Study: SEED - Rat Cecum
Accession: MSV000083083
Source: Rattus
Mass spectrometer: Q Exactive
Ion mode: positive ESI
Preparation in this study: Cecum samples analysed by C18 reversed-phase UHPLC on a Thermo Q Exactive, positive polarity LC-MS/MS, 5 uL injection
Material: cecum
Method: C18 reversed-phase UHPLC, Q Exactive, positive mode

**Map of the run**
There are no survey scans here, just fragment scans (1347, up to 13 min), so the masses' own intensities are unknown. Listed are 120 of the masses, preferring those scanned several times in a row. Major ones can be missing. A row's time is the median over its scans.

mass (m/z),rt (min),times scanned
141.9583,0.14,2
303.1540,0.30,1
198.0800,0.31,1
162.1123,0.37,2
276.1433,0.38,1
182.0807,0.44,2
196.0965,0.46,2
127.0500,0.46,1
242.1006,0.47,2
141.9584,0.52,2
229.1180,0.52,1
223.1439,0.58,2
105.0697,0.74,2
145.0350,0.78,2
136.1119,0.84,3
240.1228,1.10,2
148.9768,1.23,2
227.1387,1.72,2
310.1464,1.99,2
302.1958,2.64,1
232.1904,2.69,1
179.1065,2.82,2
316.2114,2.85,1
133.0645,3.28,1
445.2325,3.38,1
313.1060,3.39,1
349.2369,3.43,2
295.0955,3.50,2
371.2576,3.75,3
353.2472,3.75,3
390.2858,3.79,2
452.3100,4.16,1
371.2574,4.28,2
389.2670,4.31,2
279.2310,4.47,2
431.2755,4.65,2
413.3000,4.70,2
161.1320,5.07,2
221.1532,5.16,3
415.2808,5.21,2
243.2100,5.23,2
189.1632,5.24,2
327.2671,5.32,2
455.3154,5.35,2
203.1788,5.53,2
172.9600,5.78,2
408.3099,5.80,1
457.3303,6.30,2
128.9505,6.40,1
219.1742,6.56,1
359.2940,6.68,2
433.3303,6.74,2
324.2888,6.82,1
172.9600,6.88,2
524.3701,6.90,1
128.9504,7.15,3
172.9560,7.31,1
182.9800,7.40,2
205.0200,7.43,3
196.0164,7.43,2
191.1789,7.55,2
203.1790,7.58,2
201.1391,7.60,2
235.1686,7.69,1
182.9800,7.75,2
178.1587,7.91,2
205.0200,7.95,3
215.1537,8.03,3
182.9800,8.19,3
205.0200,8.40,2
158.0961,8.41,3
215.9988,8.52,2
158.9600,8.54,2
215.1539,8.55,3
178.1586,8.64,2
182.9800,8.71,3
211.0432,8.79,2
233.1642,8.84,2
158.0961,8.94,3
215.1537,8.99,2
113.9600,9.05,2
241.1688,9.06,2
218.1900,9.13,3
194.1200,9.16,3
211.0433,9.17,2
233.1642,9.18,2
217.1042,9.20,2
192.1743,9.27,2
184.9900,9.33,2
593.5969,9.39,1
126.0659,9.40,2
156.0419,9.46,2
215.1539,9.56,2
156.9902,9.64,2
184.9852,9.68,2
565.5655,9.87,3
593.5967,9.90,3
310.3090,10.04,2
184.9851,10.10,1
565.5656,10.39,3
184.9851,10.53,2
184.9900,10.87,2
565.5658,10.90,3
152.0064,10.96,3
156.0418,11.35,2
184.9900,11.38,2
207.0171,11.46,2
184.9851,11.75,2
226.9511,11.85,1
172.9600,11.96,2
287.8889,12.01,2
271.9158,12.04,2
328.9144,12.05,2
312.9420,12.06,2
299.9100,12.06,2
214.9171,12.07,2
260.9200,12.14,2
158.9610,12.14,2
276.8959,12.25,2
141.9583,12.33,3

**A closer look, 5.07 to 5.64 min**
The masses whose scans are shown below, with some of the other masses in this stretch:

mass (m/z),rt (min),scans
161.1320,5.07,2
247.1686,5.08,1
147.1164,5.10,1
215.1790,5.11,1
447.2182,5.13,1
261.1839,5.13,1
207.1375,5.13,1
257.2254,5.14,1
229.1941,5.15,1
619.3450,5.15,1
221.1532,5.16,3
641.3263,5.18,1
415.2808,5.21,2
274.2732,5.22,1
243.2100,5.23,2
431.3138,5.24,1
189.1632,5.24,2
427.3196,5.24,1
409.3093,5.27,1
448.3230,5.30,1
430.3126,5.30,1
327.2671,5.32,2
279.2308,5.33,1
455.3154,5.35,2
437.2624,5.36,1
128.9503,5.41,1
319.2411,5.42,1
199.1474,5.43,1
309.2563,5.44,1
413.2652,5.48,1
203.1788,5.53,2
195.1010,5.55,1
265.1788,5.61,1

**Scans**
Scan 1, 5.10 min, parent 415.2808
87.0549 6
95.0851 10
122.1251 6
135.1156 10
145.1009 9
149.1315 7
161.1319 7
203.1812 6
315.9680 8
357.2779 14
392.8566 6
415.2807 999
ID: Likely formula C24H40O4 ([M+Na]+, ion C24H40NaO4+). (p = 0.70). Class: Steroids and steroid derivatives.
Assigned peaks:
- 415.2807 C24H40NaO4+ precursor
- 357.2779 C24H37O2+
- 161.1319 C12H17+
- 149.1315 C11H17+
- 145.1009 C11H13+
- 135.1156 C10H15+
- 95.0851 C7H11+

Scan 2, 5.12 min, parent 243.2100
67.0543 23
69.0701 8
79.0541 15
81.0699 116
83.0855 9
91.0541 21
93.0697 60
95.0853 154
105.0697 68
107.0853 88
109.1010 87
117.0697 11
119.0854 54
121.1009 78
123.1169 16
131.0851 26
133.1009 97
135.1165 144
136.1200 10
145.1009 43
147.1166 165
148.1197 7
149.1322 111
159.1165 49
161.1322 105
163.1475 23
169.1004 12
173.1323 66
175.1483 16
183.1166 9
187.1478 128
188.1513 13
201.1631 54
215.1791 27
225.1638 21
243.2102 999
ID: The ion is C18H27+. (p = 1.00).
Assigned peaks:
- 243.2102 C18H27+ precursor
- 215.1791 C16H23+ loss of C2H4
- 201.1631 C15H21+ loss of C3H6
- 187.1478 C14H19+ loss of C4H8
- 175.1483 C13H19+ loss of C5H8
- 173.1323 C13H17+ loss of C5H10
- 163.1475 C12H19+ loss of C6H8
- 161.1322 C12H17+ loss of C6H10
- 159.1165 C12H15+ loss of C6H12
- 149.1322 C11H17+ loss of C7H10
- 147.1166 C11H15+ loss of C7H12
- 145.1009 C11H13+ loss of C7H14
- 135.1165 C10H15+
- 133.1009 C10H13+
- 131.0851 C10H11+
- 123.1169 C9H15+
- 121.1009 C9H13+
- 119.0854 C9H11+
- 117.0697 C9H9+
- 109.1010 C8H13+
- 107.0853 C8H11+
- 105.0697 C8H9+
- 95.0853 C7H11+
- 93.0697 C7H9+
- 91.0541 C7H7+
- 83.0855 C6H11+
- 81.0699 C6H9+
- 79.0541 C6H7+
- 69.0701 C5H9+
- 67.0543 C5H7+

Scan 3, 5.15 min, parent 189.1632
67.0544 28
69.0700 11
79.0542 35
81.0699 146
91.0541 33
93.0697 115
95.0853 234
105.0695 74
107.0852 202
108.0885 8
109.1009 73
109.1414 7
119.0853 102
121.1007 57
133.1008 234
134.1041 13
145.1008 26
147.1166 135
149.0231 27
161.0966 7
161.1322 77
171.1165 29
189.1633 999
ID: The ion is C14H21+. (p = 1.00).
Assigned peaks:
- 189.1633 C14H21+ precursor
- 161.1322 C12H17+ loss of C2H4
- 147.1166 C11H15+ loss of C3H6
- 145.1008 C11H13+ loss of C3H8
- 133.1008 C10H13+ loss of C4H8
- 121.1007 C9H13+ loss of C5H8
- 119.0853 C9H11+ loss of C5H10
- 109.1009 C8H13+ loss of C6H8
- 107.0852 C8H11+ loss of C6H10
- 105.0695 C8H9+ loss of C6H12
- 95.0853 C7H11+ loss of C7H10
- 93.0697 C7H9+ loss of C7H12
- 91.0541 C7H7+ loss of C7H14
- 81.0699 C6H9+
- 79.0542 C6H7+
- 69.0700 C5H9+
- 67.0544 C5H7+

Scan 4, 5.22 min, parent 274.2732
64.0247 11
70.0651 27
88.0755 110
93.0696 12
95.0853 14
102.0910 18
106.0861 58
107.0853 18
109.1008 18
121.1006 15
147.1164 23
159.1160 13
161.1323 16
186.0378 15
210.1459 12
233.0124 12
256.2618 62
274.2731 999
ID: The ion is C16H36NO2+. (p = 1.00). Class: Fatty Acyls.
Assigned peaks:
- 274.2731 C16H36NO2+ precursor
- 256.2618 C16H34NO+ loss of H2O
- 121.1006 C9H13+
- 109.1008 C8H13+
- 107.0853 C8H11+
- 95.0853 C7H11+
- 93.0696 C7H9+

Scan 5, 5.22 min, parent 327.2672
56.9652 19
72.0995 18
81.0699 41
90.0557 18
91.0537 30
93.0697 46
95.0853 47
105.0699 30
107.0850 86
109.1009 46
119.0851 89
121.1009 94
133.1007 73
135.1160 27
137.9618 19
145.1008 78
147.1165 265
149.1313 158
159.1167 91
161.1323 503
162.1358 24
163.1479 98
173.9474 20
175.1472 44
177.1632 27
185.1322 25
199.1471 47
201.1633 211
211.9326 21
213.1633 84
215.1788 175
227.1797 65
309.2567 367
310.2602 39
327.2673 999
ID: The ion is C23H35O+. (p = 1.00).
Assigned peaks:
- 327.2673 C23H35O+ precursor
- 309.2567 C23H33+ loss of H2O
- 227.1797 C17H23+
- 215.1788 C16H23+
- 213.1633 C16H21+
- 201.1633 C15H21+
- 199.1471 C15H19+
- 185.1322 C14H17+
- 177.1632 C13H21+
- 175.1472 C13H19+
- 163.1479 C12H19+
- 161.1323 C12H17+
- 159.1167 C12H15+
- 149.1313 C11H17+
- 147.1165 C11H15+
- 145.1008 C11H13+
- 135.1160 C10H15+
- 133.1007 C10H13+
- 121.1009 C9H13+
- 119.0851 C9H11+
- 109.1009 C8H13+
- 107.0850 C8H11+
- 105.0699 C8H9+
- 95.0853 C7H11+
- 93.0697 C7H9+
- 91.0537 C7H7+
- 81.0699 C6H9+
Chance of each structure for C23H34O [M+H]+:
- C=C1C=CCC23CCC4C(CCC5CC(O)CCC54C)C2CCC13 (7%)
- C#CC(C)C1CCC2C3CC=C4CC(O)CCC4(C)C3CCC12C (6%)
- CC1CC(O)CC2CCC3=C4CCC5CCCCC5C4=CCC3C12 (3%)
- something else (84%)

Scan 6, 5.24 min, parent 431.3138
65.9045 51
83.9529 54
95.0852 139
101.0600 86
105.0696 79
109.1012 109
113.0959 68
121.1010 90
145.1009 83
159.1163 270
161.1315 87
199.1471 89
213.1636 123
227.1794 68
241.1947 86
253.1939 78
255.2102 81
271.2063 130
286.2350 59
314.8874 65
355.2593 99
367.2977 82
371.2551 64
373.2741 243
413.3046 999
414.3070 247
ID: The ion is C27H43O4+. (p = 1.00).
Assigned peaks:
- 413.3046 C27H41O3+ loss of H2O
- 373.2741 C24H37O3+ loss of C3H6O
- 367.2977 C26H39O+ loss of CH2O2 + H2O
- 271.2063 C19H27O+
- 255.2102 C19H27+
- 253.1939 C19H25+
- 241.1947 C18H25+
- 227.1794 C17H23+
- 213.1636 C16H21+
- 199.1471 C15H19+
- 161.1315 C12H17+
- 159.1163 C12H15+
- 145.1009 C11H13+
- 121.1010 C9H13+
- 113.0959 C7H13O+
- 109.1012 C8H13+
- 105.0696 C8H9+
- 101.0600 C5H9O2+
- 95.0852 C7H11+

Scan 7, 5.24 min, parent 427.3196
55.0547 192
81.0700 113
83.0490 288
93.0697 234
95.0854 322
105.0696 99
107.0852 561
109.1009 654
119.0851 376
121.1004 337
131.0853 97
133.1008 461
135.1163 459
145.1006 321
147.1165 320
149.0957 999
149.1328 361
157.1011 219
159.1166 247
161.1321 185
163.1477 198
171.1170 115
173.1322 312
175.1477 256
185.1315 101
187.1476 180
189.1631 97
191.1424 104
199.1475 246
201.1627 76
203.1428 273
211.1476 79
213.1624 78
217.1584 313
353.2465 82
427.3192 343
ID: Level 3: related to the [M+H]+ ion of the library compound, COC(=O)C1(C)CCC2(C)CCC3(C)C(=C2C1)CC(=O)C1C2(C)CCC(O)C(C)(C)C2CCC13C, with -C3H6O (-58.0419 Da). Formula C28H42O3, [M+H]+. Treat the relationship as a lead only.
Assigned peaks:
- 427.3192 C28H43O3+ precursor
- 217.1584 C15H21O+
- 213.1624 C16H21+
- 199.1475 C15H19+
- 189.1631 C14H21+
- 187.1476 C14H19+
- 175.1477 C13H19+
- 173.1322 C13H17+
- 171.1170 C13H15+
- 161.1321 C12H17+
- 159.1166 C12H15+
- 157.1011 C12H13+
- 149.1328 C11H17+
- 149.0957 C10H13O+
- 147.1165 C11H15+
- 145.1006 C11H13+
- 135.1163 C10H15+
- 133.1008 C10H13+
- 131.0853 C10H11+
- 121.1004 C9H13+
- 119.0851 C9H11+
- 109.1009 C8H13+
- 107.0852 C8H11+
- 105.0696 C8H9+
- 95.0854 C7H11+
- 93.0697 C7H9+
- 83.0490 C5H7O+
- 81.0700 C6H9+

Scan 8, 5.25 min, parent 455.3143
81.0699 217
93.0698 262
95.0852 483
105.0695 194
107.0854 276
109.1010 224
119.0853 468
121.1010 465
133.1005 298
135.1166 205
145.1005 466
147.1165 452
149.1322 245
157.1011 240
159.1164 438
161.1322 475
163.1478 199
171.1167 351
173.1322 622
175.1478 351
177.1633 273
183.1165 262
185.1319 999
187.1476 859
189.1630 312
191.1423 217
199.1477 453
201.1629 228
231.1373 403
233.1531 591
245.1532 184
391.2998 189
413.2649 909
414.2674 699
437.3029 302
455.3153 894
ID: The ion is C29H43O4+. (p = 0.99).
Assigned peaks:
- 455.3153 C29H43O4+ precursor
- 437.3029 C29H41O3+ loss of H2O
- 391.2998 C28H39O+ loss of CH2O2 + H2O
- 245.1532 C16H21O2+
- 233.1531 C15H21O2+
- 231.1373 C15H19O2+
- 201.1629 C15H21+
- 199.1477 C15H19+
- 191.1423 C13H19O+
- 189.1630 C14H21+
- 187.1476 C14H19+
- 185.1319 C14H17+
- 183.1165 C14H15+
- 177.1633 C13H21+
- 175.1478 C13H19+
- 173.1322 C13H17+
- 171.1167 C13H15+
- 163.1478 C12H19+
- 161.1322 C12H17+
- 159.1164 C12H15+
- 157.1011 C12H13+
- 149.1322 C11H17+
- 147.1165 C11H15+
- 145.1005 C11H13+
- 135.1166 C10H15+
- 133.1005 C10H13+
- 121.1010 C9H13+
- 119.0853 C9H11+
- 109.1010 C8H13+
- 107.0854 C8H11+
- 105.0695 C8H9+
- 95.0852 C7H11+
- 93.0698 C7H9+
- 81.0699 C6H9+

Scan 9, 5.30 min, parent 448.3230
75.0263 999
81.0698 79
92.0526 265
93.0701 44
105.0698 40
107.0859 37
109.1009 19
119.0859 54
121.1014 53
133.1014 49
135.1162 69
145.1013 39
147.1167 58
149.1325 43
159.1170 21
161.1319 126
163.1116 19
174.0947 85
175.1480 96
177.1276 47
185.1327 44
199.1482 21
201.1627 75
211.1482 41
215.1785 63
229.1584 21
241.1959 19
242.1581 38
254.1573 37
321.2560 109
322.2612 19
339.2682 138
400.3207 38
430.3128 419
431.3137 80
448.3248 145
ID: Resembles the [M+H-H2O]+ spectrum of Met-HDCA (CSCCC(NC(=O)CCC(C)C1CCC2C3CC(O)C4CC(O)CCC4(C)C3CCC12C)C(=O)O, m/z 506.3299); the precursor differs by -C2H2O2. That gives C27H46NO2S+. The scaffold is a hypothesis.
Assigned peaks:
- 448.3248 C27H46NO2S+ precursor
- 430.3128 C27H44NOS+ loss of H2O
- 400.3207 C26H42NO2+ loss of CH4S
- 339.2682 C24H35O+
- 321.2560 C24H33+
- 215.1785 C16H23+
- 211.1482 C16H19+
- 201.1627 C15H21+
- 199.1482 C15H19+
- 185.1327 C14H17+
- 177.1276 C12H17O+
- 175.1480 C13H19+
- 174.0947 C8H16NOS+
- 161.1319 C12H17+
- 159.1170 C12H15+
- 149.1325 C11H17+
- 147.1167 C11H15+
- 145.1013 C11H13+
- 135.1162 C10H15+
- 133.1014 C10H13+
- 121.1014 C9H13+
- 119.0859 C9H11+
- 109.1009 C8H13+
- 107.0859 C8H11+
- 105.0698 C8H9+
- 93.0701 C7H9+
- 92.0526 C3H10NS+
- 81.0698 C6H9+
- 75.0263 C3H7S+

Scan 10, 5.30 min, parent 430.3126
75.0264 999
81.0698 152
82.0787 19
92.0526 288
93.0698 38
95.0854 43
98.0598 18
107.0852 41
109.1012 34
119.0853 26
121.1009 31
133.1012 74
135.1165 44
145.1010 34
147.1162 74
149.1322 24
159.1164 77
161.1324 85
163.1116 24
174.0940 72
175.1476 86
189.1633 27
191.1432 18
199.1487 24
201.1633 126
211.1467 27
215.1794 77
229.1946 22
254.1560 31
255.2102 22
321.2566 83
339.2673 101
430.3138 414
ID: Tentative composition C27H44NOS+. (p = 0.81).
Assigned peaks:
- 430.3138 C27H44NOS+ precursor
- 339.2673 C24H35O+ loss of C3H9NS
- 321.2566 C24H33+
- 215.1794 C16H23+
- 201.1633 C15H21+
- 175.1476 C13H19+
- 174.0940 C8H16NOS+
- 161.1324 C12H17+
- 159.1164 C12H15+
- 147.1162 C11H15+
- 135.1165 C10H15+
- 133.1012 C10H13+
- 107.0852 C8H11+
- 95.0854 C7H11+
- 92.0526 C3H10NS+
- 81.0698 C6H9+
- 75.0264 C3H7S+

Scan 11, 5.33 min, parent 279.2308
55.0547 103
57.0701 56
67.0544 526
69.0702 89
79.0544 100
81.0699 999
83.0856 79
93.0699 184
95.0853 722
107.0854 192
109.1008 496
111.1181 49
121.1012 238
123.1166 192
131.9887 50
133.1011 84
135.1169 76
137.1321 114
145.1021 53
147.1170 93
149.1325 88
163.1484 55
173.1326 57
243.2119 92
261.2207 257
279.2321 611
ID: The ion is C18H31O2+. (p = 1.00). Class: Fatty Acyls.
Assigned peaks:
- 279.2321 C18H31O2+ precursor
- 261.2207 C18H29O+ loss of H2O
- 163.1484 C12H19+
- 149.1325 C11H17+
- 147.1170 C11H15+
- 137.1321 C10H17+
- 135.1169 C10H15+
- 133.1011 C10H13+
- 123.1166 C9H15+
- 121.1012 C9H13+
- 109.1008 C8H13+
- 107.0854 C8H11+
- 95.0853 C7H11+
- 93.0699 C7H9+
- 83.0856 C6H11+
- 81.0699 C6H9+
- 79.0544 C6H7+
- 69.0702 C5H9+
- 67.0544 C5H7+
- 57.0701 C4H9+
- 55.0547 C4H7+

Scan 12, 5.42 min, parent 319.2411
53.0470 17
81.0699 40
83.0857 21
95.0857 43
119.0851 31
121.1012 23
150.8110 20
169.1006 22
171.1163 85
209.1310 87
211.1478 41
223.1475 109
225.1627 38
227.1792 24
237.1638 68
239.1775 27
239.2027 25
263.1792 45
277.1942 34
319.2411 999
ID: The ion is C24H31+. (p = 0.90).
Assigned peaks:
- 319.2411 C24H31+ precursor
- 277.1942 C21H25+ loss of C3H6
- 263.1792 C20H23+ loss of C4H8
- 237.1638 C18H21+ loss of C6H10
- 227.1792 C17H23+ loss of C7H8
- 225.1627 C17H21+ loss of C7H10
- 223.1475 C17H19+ loss of C7H12
- 211.1478 C16H19+
- 171.1163 C13H15+
- 169.1006 C13H13+
- 121.1012 C9H13+
- 119.0851 C9H11+
- 95.0857 C7H11+
- 83.0857 C6H11+
- 81.0699 C6H9+

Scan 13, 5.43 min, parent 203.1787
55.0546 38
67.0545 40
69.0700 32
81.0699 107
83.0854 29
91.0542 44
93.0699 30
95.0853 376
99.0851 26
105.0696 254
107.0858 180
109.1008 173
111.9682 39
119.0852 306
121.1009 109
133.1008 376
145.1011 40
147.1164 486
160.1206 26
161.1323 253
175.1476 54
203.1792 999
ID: The ion is C15H23+. (p = 1.00).
Assigned peaks:
- 203.1792 C15H23+ precursor
- 175.1476 C13H19+ loss of C2H4
- 161.1323 C12H17+ loss of C3H6
- 147.1164 C11H15+ loss of C4H8
- 145.1011 C11H13+ loss of C4H10
- 133.1008 C10H13+ loss of C5H10
- 121.1009 C9H13+ loss of C6H10
- 119.0852 C9H11+ loss of C6H12
- 109.1008 C8H13+ loss of C7H10
- 107.0858 C8H11+ loss of C7H12
- 105.0696 C8H9+ loss of C7H14
- 95.0853 C7H11+
- 93.0699 C7H9+
- 91.0542 C7H7+
- 83.0854 C6H11+
- 81.0699 C6H9+
- 69.0700 C5H9+
- 67.0545 C5H7+
- 55.0546 C4H7+

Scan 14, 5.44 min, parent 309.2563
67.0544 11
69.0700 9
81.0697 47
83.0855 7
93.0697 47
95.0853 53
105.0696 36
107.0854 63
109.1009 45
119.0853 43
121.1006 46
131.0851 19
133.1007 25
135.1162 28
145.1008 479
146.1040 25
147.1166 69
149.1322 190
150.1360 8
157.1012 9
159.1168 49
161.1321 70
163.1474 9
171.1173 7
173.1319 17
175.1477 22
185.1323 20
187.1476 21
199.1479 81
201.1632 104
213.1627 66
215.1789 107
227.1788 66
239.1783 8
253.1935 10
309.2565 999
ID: The ion is C23H33+. Possibly formed in the source. (p = 0.98).
Assigned peaks:
- 309.2565 C23H33+ precursor
- 227.1788 C17H23+ loss of C6H10
- 215.1789 C16H23+ loss of C7H10
- 213.1627 C16H21+ loss of C7H12
- 201.1632 C15H21+
- 199.1479 C15H19+
- 187.1476 C14H19+
- 185.1323 C14H17+
- 175.1477 C13H19+
- 161.1321 C12H17+
- 159.1168 C12H15+
- 149.1322 C11H17+
- 147.1166 C11H15+
- 145.1008 C11H13+
- 135.1162 C10H15+
- 133.1007 C10H13+
- 121.1006 C9H13+
- 119.0853 C9H11+
- 109.1009 C8H13+
- 107.0854 C8H11+
- 105.0696 C8H9+
- 95.0853 C7H11+
- 93.0697 C7H9+
- 81.0697 C6H9+

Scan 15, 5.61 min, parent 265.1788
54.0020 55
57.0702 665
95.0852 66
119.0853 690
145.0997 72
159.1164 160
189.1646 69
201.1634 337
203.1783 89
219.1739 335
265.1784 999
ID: The ion is C16H25O3+. (p = 0.99).
Assigned peaks:
- 265.1784 C16H25O3+ precursor
- 219.1739 C15H23O+ loss of CH2O2
- 203.1783 C15H23+ loss of CH2O3
- 201.1634 C15H21+ loss of CH2O2 + H2O
- 159.1164 C12H15+
- 119.0853 C9H11+
- 95.0852 C7H11+
- 57.0702 C4H9+

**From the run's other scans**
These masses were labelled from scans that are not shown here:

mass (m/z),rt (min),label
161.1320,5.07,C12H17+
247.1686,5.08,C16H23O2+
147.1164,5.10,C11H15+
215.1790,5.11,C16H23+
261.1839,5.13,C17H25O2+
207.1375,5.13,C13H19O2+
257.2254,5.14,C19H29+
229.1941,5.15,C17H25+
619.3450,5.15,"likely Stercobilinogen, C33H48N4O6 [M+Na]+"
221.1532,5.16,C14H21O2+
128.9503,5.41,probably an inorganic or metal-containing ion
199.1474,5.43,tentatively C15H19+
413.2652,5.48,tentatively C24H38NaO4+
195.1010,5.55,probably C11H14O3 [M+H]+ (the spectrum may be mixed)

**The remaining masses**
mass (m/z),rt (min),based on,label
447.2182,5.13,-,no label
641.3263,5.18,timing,probably [M+2Na-H]+ of the molecule that gives 619.3450 (likely Stercobilinogen)
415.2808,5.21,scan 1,probably C24H40O4 [M+Na]+
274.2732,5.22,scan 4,C16H36NO2+
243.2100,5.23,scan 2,C18H27+
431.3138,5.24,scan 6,C27H43O4+
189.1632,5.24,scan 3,C14H21+
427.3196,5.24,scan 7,probably C28H42O3 [M+H]+
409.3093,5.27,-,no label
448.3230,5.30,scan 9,C27H46NO2S+
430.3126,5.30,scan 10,tentatively C27H44NOS+
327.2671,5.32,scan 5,C23H35O+
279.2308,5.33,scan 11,C18H31O2+
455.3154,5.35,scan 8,C29H43O4+
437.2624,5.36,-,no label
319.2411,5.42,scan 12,C24H31+
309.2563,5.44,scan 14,probably C23H33+
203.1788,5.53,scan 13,C15H23+
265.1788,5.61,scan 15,C16H25O3+

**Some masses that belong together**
- At 5.15 min, 2 masses probably come from one molecule, likely Stercobilinogen (C33H48N4O6): 619.3450 [M+Na]+ and 641.3263 [M+2Na-H]+.